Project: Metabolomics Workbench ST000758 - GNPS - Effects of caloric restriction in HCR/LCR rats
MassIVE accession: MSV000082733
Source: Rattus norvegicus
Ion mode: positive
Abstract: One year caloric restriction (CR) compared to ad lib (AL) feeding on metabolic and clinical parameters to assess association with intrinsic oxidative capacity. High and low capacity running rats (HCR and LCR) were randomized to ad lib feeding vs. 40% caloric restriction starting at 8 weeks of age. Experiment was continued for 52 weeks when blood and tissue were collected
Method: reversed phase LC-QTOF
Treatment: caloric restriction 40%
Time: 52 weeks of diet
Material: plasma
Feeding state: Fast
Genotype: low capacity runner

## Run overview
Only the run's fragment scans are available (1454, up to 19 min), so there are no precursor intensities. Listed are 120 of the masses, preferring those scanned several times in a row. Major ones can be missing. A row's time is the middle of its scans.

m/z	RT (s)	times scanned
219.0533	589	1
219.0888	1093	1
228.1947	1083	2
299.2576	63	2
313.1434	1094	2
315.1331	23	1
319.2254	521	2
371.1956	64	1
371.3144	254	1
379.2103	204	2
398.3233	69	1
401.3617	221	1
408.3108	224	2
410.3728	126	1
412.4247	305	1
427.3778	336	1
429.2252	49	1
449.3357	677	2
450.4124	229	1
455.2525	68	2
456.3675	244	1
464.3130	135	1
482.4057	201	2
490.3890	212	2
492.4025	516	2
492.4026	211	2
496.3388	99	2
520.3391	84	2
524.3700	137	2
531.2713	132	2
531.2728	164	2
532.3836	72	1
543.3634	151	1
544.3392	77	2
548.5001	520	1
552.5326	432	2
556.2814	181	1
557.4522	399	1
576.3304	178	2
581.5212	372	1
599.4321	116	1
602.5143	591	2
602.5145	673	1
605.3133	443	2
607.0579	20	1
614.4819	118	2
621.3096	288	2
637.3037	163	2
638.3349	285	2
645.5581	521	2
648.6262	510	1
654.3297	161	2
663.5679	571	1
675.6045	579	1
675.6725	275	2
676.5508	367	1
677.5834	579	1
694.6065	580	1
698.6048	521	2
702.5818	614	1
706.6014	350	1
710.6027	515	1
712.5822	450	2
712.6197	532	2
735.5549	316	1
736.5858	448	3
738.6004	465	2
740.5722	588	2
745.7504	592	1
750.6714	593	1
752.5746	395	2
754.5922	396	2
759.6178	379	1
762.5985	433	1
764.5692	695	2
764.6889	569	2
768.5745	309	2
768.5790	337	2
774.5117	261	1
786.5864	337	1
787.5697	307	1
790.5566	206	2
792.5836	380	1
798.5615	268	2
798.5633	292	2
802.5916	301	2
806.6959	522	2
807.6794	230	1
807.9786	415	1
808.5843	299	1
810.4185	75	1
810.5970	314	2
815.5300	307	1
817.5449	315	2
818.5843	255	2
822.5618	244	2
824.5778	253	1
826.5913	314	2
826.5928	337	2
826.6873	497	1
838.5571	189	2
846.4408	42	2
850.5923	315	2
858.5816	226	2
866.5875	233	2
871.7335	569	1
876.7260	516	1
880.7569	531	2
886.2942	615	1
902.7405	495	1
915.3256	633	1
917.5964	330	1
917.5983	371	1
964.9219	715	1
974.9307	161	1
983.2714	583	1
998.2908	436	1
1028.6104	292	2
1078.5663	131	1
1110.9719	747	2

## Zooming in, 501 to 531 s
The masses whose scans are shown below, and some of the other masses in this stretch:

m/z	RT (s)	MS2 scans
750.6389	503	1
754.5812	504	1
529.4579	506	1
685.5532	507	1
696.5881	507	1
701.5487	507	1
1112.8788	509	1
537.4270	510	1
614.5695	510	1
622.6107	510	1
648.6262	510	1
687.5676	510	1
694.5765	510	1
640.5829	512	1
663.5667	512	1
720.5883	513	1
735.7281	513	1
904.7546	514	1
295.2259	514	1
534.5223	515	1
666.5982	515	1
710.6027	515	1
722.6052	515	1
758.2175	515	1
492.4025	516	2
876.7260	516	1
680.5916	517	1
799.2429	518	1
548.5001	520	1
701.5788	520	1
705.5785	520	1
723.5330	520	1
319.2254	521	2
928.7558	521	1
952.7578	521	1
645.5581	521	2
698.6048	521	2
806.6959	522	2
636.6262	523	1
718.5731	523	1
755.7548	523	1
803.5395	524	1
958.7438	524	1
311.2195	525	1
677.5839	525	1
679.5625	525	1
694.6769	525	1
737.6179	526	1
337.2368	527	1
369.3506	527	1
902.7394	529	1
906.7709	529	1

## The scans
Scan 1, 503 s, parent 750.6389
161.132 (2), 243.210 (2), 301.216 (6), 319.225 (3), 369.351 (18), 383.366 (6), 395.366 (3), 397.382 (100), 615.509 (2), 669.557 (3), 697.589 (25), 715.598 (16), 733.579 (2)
Candidate ion formulas, none certain: C49H84NO4+, score 0.25. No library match.

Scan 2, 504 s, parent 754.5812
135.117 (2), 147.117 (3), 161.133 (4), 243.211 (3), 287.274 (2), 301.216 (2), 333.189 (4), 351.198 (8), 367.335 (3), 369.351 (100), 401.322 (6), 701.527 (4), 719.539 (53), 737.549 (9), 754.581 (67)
Candidate ion formulas, none certain: C43H80NO9+, score 0.33. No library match.

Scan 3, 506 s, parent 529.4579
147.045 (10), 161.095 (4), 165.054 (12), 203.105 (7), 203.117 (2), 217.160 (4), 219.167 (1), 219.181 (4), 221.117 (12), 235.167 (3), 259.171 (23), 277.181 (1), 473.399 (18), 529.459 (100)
Tentatively CCCCCCCCCCCCCCCCCCOC(=O)C=Cc1cc(C(C)(C)C)c(O)c(C(C)(C)C)c1 or a related isomer (C35H60O3, [M+H]+).
Peaks:
147.045 C9H7O2+
161.095 C11H13O+
165.054 C9H9O3+
203.105 C13H15O2+
217.160 C15H21O+
221.117 C13H17O3+
235.167 C15H23O2+
259.171 C17H23O2+
277.181 C17H25O3+
473.399 C31H53O3+ (C4H8 lost)
529.459 C35H61O3+ precursor

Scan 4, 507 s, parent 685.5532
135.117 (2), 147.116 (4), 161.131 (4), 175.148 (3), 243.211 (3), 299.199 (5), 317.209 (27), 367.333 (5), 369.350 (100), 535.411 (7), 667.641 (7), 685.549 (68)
Ion formula probably C47H73O3+.
Peaks:
299.199 C20H27O2+
317.209 C20H29O3+
367.333 C27H43+
369.350 C27H45+
535.411 C36H55O3+ (C11H18 lost)
685.549 C47H73O3+ precursor
Ranked candidates:
CCCCCC(O)C=CC1C(=O)C=CC1CC=CCCCC(=O)OC1CCC2(C)C(=CCC3C2CCC2(C)C(C(C)CCCC(C)C)CCC32)C1 as [M+H-H2O]+: 0.12
CCCCCC=CC=C1C(=O)C=CC1CC=CCCCC(=O)OC1CCC2(C)C(=CCC3C2CCC2(C)C(C(C)CCCC(C)C)CCC32)C1 as [M+H]+ (in silico): 0.05
CCCCCC(O)C=CC1C(O)CC(=O)C1CC=CCCCC(=O)OC1CCC2(C)C(=CCC3C2CCC2(C)C(C(C)CCCC(C)C)CCC32)C1 as [M+H-2H2O]+: 0.05
other: 0.78

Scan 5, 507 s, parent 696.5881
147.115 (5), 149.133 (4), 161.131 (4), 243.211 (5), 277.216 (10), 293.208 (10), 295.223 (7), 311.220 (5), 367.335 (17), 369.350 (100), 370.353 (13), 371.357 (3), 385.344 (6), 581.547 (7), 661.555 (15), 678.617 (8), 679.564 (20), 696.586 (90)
Ion C45H78NO4+, likely [M+NH4]+ of C45H74O4; structure open. Likely class: Steroids and steroid derivatives.
Peaks:
161.131 C12H17+
243.211 C18H27+
277.216 C18H29O2+
311.220 C18H31O4+
367.335 C27H43+
369.350 C27H45+
385.344 C27H45O+
581.547 C37H73O4+ (C8H5N lost)
661.555 C45H73O3+ (H2O + NH3 lost)
679.564 C45H75O4+ (NH3 lost)
696.586 C45H78NO4+ precursor

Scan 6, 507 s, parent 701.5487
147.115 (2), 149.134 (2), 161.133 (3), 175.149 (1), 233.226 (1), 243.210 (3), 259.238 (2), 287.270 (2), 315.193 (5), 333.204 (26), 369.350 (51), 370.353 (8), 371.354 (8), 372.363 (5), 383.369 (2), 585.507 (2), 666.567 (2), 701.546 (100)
Elutes with scan 5, and together they fit one molecule, C45H74O4, as [M+NH4]+ there and [M+Na]+ here. Likely the lipid CE 18:3;O2 (C45H74O4, [M+Na]+). This ion alone may not settle the call.
Peaks:
161.133 C12H17+
701.546 C45H74NaO4+ precursor

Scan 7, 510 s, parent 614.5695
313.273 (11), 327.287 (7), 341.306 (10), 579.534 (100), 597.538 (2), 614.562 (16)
Ion formula probably C37H76NO5+.
Peaks:
313.273 C19H37O3+
327.287 C20H39O3+
341.306 C21H41O3+
579.534 C37H71O4+ (H2O + NH3 lost)

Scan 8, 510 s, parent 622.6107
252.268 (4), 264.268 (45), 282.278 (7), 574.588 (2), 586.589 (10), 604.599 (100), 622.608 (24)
Fragments are those of a ceramide. Mass fits Cer 18:1;O2/22:0, C40H79NO3, as [M+H]+.
Peaks:
252.268 C17H34N+
264.268 C18H34N+
282.278 C18H36NO+
586.589 C40H76NO+ (2 H2O lost)
604.599 C40H78NO2+ (H2O lost)
622.608 C40H80NO3+ precursor

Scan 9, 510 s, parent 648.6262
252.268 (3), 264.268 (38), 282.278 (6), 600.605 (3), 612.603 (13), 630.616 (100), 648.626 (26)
The fragments point to ceramide: Cer 18:1;O2/24:1, C42H81NO3, [M+H]+.
Peaks:
264.268 C18H34N+
282.278 C18H36NO+
612.603 C42H78NO+ (2 H2O lost)
630.616 C42H80NO2+ (H2O lost)
648.626 C42H82NO3+ precursor

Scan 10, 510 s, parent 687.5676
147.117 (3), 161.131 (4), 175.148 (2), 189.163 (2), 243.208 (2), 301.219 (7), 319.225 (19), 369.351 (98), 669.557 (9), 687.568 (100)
Candidate ion formulas, none certain: C47H75O3+, score 0.86; C45H76NaO3+, score 0.12. If right, neutral C47H74O3, [M+H]+. Assuming C47H75O3+: peaks explained: 669.557 C47H73O2+, 369.351 C27H45+, 319.225 C20H31O3+, 301.219 C20H29O2+, 161.131 C12H17+. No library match.

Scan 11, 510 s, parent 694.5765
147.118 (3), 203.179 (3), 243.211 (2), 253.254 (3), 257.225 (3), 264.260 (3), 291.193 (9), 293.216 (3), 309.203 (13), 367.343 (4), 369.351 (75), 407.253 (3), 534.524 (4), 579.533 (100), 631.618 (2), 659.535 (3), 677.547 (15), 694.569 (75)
Candidate ion formulas, none certain: C37H81N3O6P+, score 0.24. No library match.

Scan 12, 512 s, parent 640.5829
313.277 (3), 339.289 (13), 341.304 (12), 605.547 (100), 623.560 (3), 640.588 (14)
Ion C39H78NO5+, likely [M+NH4]+ of C39H74O5; structure open. Likely class: Glycerolipids.
Peaks:
339.289 C21H39O3+
341.304 C21H41O3+
605.547 C39H73O4+ (H2O + NH3 lost)
640.588 C39H78NO5+ precursor

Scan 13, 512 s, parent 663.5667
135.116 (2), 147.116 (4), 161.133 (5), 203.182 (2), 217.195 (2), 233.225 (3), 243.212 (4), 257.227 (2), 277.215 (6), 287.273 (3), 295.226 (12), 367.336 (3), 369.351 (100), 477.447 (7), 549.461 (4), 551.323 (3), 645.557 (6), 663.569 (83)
Ion C45H75O3+, likely [M+H]+ of C45H74O3; structure open. Likely class: Steroids and steroid derivatives.
Peaks:
161.133 C12H17+
277.215 C18H29O2+
295.226 C18H31O3+
369.351 C27H45+
477.447 C35H57+ (C10H18O3 lost)
645.557 C45H73O2+ (H2O lost)
663.569 C45H75O3+ precursor
Ranked candidates for C45H74O3 [M+H]+:
CCCCCc1oc(CCCCCCC(=O)OC2CCC3(C)C(=CCC4C3CCC3(C)C(C(C)CCCC(C)C)CCC43)C2)c(C)c1C: 0.14
other: 0.86

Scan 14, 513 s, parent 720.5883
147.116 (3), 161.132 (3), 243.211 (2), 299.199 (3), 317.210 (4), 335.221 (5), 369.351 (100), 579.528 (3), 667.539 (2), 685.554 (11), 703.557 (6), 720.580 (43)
[M+NH4]+ of C47H74O4; best candidate, uncertain: CCCCCC(O)C=CC1C(=O)C=CC1CC=CCCCC(=O)OC1CCC2(C)C(=CCC3C2CCC2(C)C(C(C)CCCC(C)C)CCC32)C1. Likely class: Steroids and steroid derivatives.
Peaks:
317.210 C20H29O3+
335.221 C20H31O4+
369.351 C27H45+
685.554 C47H73O3+ (H2O + NH3 lost)
Ranked candidates for C47H74O4 [M+NH4]+:
CCCCCC(O)C=CC1C(=O)C=CC1CC=CCCCC(=O)OC1CCC2(C)C(=CCC3C2CCC2(C)C(C(C)CCCC(C)C)CCC32)C1: 0.61
other: 0.39

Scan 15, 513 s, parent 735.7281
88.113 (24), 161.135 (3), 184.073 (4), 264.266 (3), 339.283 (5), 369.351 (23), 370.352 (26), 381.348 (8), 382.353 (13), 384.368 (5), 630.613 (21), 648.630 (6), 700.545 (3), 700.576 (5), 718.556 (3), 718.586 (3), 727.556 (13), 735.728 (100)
Low-mass fragments fit 88.113 C5H14N+. Candidate ion formulas, none certain: C47H95N2O3+, score 0.10. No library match.

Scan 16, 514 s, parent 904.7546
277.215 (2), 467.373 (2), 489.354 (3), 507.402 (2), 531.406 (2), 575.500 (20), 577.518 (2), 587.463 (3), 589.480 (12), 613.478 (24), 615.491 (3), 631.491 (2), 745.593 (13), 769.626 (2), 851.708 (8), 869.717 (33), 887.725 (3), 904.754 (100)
Ion C55H102NO8+, likely [M+NH4]+ of C55H98O8; structure open. Likely class: Glycerolipids.
Peaks:
277.215 C18H29O2+
467.373 C28H51O5+
507.402 C31H55O5+
531.406 C33H55O5+
575.500 C37H67O4+
577.518 C37H69O4+
587.463 C37H63O5+
589.480 C37H65O5+
631.491 C39H67O6+
745.593 C46H81O7+ (C9H21NO lost)
851.708 C55H95O6+ (2 H2O + NH3 lost)
869.717 C55H97O7+ (H2O + NH3 lost)
904.754 C55H102NO8+ precursor

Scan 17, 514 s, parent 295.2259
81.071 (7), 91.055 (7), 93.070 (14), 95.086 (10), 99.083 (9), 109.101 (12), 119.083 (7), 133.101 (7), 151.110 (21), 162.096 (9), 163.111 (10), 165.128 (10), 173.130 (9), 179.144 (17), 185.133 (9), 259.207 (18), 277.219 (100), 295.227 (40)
Ion formula C18H31O3+; adduct and structure open.

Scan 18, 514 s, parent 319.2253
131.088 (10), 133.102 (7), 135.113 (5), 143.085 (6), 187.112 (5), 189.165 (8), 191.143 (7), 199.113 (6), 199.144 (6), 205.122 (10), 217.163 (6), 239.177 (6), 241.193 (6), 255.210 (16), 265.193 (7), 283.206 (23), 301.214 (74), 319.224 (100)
Ion formula C20H31O3+; adduct and structure open.
Peaks:
133.102 C10H13+ (C10H18O3 lost)
143.085 C11H11+ (C9H20O3 lost)
187.112 C13H15O+ (C7H16O2 lost)
189.165 C14H21+ (C6H10O3 lost)
191.143 C13H19O+ (C7H12O2 lost)
205.122 C13H17O2+ (C7H14O lost)
239.177 C18H23+
241.193 C18H25+ (C2H6O3 lost)
255.210 C19H27+ (CH2O2 + H2O lost)
265.193 C20H25+ (3 H2O lost)
283.206 C20H27O+ (2 H2O lost)
301.214 C20H29O2+ (H2O lost)
319.224 C20H31O3+ precursor

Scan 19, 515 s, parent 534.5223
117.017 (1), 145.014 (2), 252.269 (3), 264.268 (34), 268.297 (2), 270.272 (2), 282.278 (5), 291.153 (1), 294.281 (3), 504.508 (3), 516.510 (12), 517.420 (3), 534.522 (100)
Fragments are those of a ceramide. Mass fits Cer 18:1;O2/17:0, C35H69NO3, as [M+H-H2O]+.
Peaks:
252.269 C17H34N+
264.268 C18H34N+
282.278 C18H36NO+
294.281 C19H36NO+
516.510 C35H66NO+ (H2O lost)
534.522 C35H68NO2+ precursor

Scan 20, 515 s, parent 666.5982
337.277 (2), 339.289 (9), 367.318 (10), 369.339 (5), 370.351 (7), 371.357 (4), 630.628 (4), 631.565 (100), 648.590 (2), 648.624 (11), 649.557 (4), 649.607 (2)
Ion formula C41H80NO5+; adduct and structure open. Likely class: Glycerolipids.
Peaks:
339.289 C21H39O3+
367.318 C23H43O3+
369.339 C23H45O3+
631.565 C41H75O4+ (H2O + NH3 lost)

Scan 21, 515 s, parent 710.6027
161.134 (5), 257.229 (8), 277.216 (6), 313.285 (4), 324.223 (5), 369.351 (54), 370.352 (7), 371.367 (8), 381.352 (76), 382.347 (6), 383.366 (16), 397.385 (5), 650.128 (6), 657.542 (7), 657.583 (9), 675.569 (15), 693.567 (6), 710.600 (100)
Losses from the precursor: H2O + NH3 to 675.569. Low-mass fragments fit 161.134 C12H17+. No confident formula. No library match.

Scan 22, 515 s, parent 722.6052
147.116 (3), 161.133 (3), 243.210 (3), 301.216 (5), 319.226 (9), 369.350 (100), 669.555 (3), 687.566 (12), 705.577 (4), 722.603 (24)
[M+NH4]+ of CE 20:4;O2, C47H76O4.
Peaks:
301.216 C20H29O2+
319.226 C20H31O3+
369.350 C27H45+
687.566 C47H75O3+ (H2O + NH3 lost)
705.577 C47H77O4+ (NH3 lost)
722.603 C47H80NO4+ precursor

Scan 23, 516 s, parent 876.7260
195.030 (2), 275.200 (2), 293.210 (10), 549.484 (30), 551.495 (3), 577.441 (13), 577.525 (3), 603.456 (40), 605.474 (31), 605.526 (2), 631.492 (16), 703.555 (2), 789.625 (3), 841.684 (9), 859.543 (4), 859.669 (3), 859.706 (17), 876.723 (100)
Ion formula probably C53H98NO8+.
Peaks:
195.030 C9H7O5+
275.200 C18H27O2+
293.210 C18H29O3+
549.484 C35H65O4+
603.456 C37H63O6+
605.474 C37H65O6+
631.492 C39H67O6+
789.625 C48H85O8+ (C5H13N lost)
841.684 C53H93O7+ (H2O + NH3 lost)
859.706 C53H95O8+ (NH3 lost)
876.723 C53H98NO8+ precursor

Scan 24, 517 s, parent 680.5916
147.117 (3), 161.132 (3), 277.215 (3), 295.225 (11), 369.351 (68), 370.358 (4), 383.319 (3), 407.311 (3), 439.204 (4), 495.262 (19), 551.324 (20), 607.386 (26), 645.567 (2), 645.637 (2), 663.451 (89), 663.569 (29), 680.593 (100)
Comes out with scan 13, and the two masses fit one molecule, C45H74O3, as [M+H]+ there and [M+NH4]+ here. That would make the ion C45H78NO3+.

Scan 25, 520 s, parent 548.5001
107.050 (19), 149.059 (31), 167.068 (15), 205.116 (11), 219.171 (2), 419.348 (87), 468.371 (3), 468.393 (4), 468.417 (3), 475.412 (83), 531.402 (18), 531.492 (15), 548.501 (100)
[M+NH4]+ of C35H62O3; probably Irganox 1076, CCCCCCCCCCCCCCCCCCOC(=O)CCc1cc(C(C)(C)C)c(O)c(C(C)(C)C)c1 or a near isomer. Likely class: Fatty Acyls.
Peaks:
107.050 C7H7O+
149.059 C9H9O2+
419.348 C27H47O3+ (C8H19N lost)
475.412 C31H55O3+ (C4H11N lost)
548.501 C35H66NO3+ precursor
Ranked candidates for C35H62O3 [M+NH4]+:
Irganox 1076, CCCCCCCCCCCCCCCCCCOC(=O)CCc1cc(C(C)(C)C)c(O)c(C(C)(C)C)c1: 0.38
octadecyl 3-(2,3-ditert-butyl-4-hydroxyphenyl)propanoate, CCCCCCCCCCCCCCCCCCOC(=O)CCc1ccc(O)c(C(C)(C)C)c1C(C)(C)C: 0.03
other: 0.59

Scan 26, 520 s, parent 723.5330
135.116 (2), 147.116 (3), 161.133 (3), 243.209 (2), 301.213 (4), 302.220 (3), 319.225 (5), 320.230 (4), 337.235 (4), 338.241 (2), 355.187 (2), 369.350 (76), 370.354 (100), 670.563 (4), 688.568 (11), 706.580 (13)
Ion C47H72NaO4+, likely [M+Na]+ of C47H72O4; structure open. This ion alone may not settle the call.

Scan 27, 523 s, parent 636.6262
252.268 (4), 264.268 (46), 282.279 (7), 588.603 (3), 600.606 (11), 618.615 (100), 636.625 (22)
[M+H]+ of Cer 18:1;O2/23:0, C41H81NO3 (rule-based lipid annotation).
Peaks:
252.268 C17H34N+
264.268 C18H34N+
282.279 C18H36NO+
600.606 C41H78NO+ (2 H2O lost)
618.615 C41H80NO2+ (H2O lost)
636.625 C41H82NO3+ precursor

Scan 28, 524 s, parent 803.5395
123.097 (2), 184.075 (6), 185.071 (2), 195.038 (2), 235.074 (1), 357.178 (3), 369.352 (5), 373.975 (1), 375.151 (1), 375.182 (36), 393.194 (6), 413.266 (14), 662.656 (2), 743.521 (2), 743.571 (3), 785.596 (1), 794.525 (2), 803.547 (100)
Ion formula probably C48H76NaO8+. A better scan would help confirm this.
Peaks:
375.182 C21H27O6+
393.194 C21H29O7+
743.521 C46H72NaO6+ (C2H4O2 lost)
803.547 C48H76NaO8+ precursor

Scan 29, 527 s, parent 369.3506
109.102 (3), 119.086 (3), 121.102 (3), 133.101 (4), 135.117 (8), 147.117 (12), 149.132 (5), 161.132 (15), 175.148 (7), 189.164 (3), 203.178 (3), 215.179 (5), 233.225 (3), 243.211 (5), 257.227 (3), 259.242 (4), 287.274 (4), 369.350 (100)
Ion formula C27H45+; adduct and structure open. Likely class: Steroids and steroid derivatives. May be an in-source fragment.
Peaks:
109.102 C8H13+
119.086 C9H11+
121.102 C9H13+
133.101 C10H13+
135.117 C10H15+
147.117 C11H15+
149.132 C11H17+
161.132 C12H17+
175.148 C13H19+ (C14H26 lost)
189.164 C14H21+ (C13H24 lost)
203.178 C15H23+ (C12H22 lost)
215.179 C16H23+ (C11H22 lost)
233.225 C17H29+ (C10H16 lost)
243.211 C18H27+ (C9H18 lost)
257.227 C19H29+ (C8H16 lost)
259.242 C19H31+ (C8H14 lost)
287.274 C21H35+ (C6H10 lost)
369.350 C27H45+ precursor

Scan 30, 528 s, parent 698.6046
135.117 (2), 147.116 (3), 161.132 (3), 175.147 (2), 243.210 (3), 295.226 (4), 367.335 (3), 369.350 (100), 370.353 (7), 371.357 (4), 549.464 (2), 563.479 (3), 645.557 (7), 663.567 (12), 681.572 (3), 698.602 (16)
Ion C45H80NO4+, likely [M+NH4]+ of C45H76O4; structure open. Likely class: Steroids and steroid derivatives.
Peaks:
369.350 C27H45+
645.557 C45H73O2+ (2 H2O + NH3 lost)
663.567 C45H75O3+ (H2O + NH3 lost)
698.602 C45H80NO4+ precursor

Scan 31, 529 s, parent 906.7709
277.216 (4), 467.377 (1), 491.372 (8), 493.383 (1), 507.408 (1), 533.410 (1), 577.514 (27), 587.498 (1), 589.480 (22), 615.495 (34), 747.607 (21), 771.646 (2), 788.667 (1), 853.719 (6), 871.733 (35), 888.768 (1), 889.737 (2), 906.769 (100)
Ion formula probably C55H104NO8+.
Peaks:
277.216 C18H29O2+
491.372 C30H51O5+
577.514 C37H69O4+
589.480 C37H65O5+
747.607 C46H83O7+ (C9H21NO lost)
871.733 C55H99O7+ (H2O + NH3 lost)
906.769 C55H104NO8+ precursor

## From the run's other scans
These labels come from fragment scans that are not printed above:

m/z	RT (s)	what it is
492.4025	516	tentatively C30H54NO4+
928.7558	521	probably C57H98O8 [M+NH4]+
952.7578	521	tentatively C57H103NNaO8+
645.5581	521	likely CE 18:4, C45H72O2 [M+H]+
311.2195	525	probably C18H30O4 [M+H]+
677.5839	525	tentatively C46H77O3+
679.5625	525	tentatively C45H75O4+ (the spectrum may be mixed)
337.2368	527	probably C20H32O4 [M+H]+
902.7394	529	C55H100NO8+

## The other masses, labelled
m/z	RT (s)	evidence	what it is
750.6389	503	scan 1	not assigned
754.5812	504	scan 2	not assigned
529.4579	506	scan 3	tentatively CCCCCCCCCCCCCCCCCCOC(=O)C=Cc1cc(C(C)(C)C)c(O)c(C(C)(C)C)c1 or an isomer, C35H60O3 [M+H]+, usually a lab contaminant
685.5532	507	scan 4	tentatively C47H73O3+
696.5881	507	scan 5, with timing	probably [M+NH4]+ of the molecule that gives 701.5487 (likely CE 18:3;O2)
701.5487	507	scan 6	likely CE 18:3;O2, C45H74O4 [M+Na]+
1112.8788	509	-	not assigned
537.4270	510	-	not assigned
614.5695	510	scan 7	tentatively C37H76NO5+
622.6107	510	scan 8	Cer 18:1;O2/22:0, C40H79NO3 [M+H]+
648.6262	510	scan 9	Cer 18:1;O2/24:1, C42H81NO3 [M+H]+
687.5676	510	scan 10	not assigned
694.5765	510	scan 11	not assigned
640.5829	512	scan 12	probably C39H74O5 [M+NH4]+
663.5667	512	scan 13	probably C45H74O3 [M+H]+
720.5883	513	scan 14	tentatively CCCCCC(O)C=CC1C(=O)C=CC1CC=CCCCC(=O)OC1CCC2(C)C(=CCC3C2CCC2(C)C(C(C)CCCC(C)C)CCC32)C1, C47H74O4 [M+NH4]+
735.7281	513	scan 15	not assigned
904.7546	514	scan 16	probably C55H98O8 [M+NH4]+
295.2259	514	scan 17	probably C18H31O3+
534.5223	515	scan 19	Cer 18:1;O2/17:0, C35H69NO3 [M+H-H2O]+
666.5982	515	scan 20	C41H80NO5+
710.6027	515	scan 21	not assigned
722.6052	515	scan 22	CE 20:4;O2, C47H76O4 [M+NH4]+
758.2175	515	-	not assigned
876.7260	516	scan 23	tentatively C53H98NO8+
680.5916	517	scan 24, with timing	probably [M+NH4]+ of the molecule that gives 663.5667 (C45H74O3)
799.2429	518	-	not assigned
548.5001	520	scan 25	likely Irganox 1076 or an isomer, C35H62O3 [M+NH4]+, usually a lab contaminant
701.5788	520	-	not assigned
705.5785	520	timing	probably [M+H]+ of the molecule that gives 722.6052 (CE 20:4;O2)
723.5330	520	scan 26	probably C47H72O4 [M+Na]+
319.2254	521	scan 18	C20H31O3+
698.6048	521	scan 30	probably C45H76O4 [M+NH4]+
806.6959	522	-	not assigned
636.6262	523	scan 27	Cer 18:1;O2/23:0, C41H81NO3 [M+H]+
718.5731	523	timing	probably [M+NH4]+ of the molecule that gives 723.5330 (C47H72O4)
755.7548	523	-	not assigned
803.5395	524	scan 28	tentatively C48H76NaO8+
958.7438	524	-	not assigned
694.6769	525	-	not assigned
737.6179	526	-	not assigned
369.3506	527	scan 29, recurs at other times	C27H45+ (perhaps background, or a peak's tail)
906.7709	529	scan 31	tentatively C55H104NO8+

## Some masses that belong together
- At 507 s, 2 masses probably come from one molecule, likely CE 18:3;O2 (C45H74O4): 701.5487 [M+Na]+ and 696.5881 [M+NH4]+.
- At 512 s, 2 masses probably come from one molecule, C45H74O3: 663.5667 [M+H]+ and 680.5916 [M+NH4]+.
- At 515 s, 2 masses probably come from one molecule, CE 20:4;O2 (C47H76O4): 722.6052 [M+NH4]+ and 705.5785 [M+H]+.
- At 520 s, 2 masses probably come from one molecule, C47H72O4: 723.5330 [M+Na]+ and 718.5731 [M+NH4]+.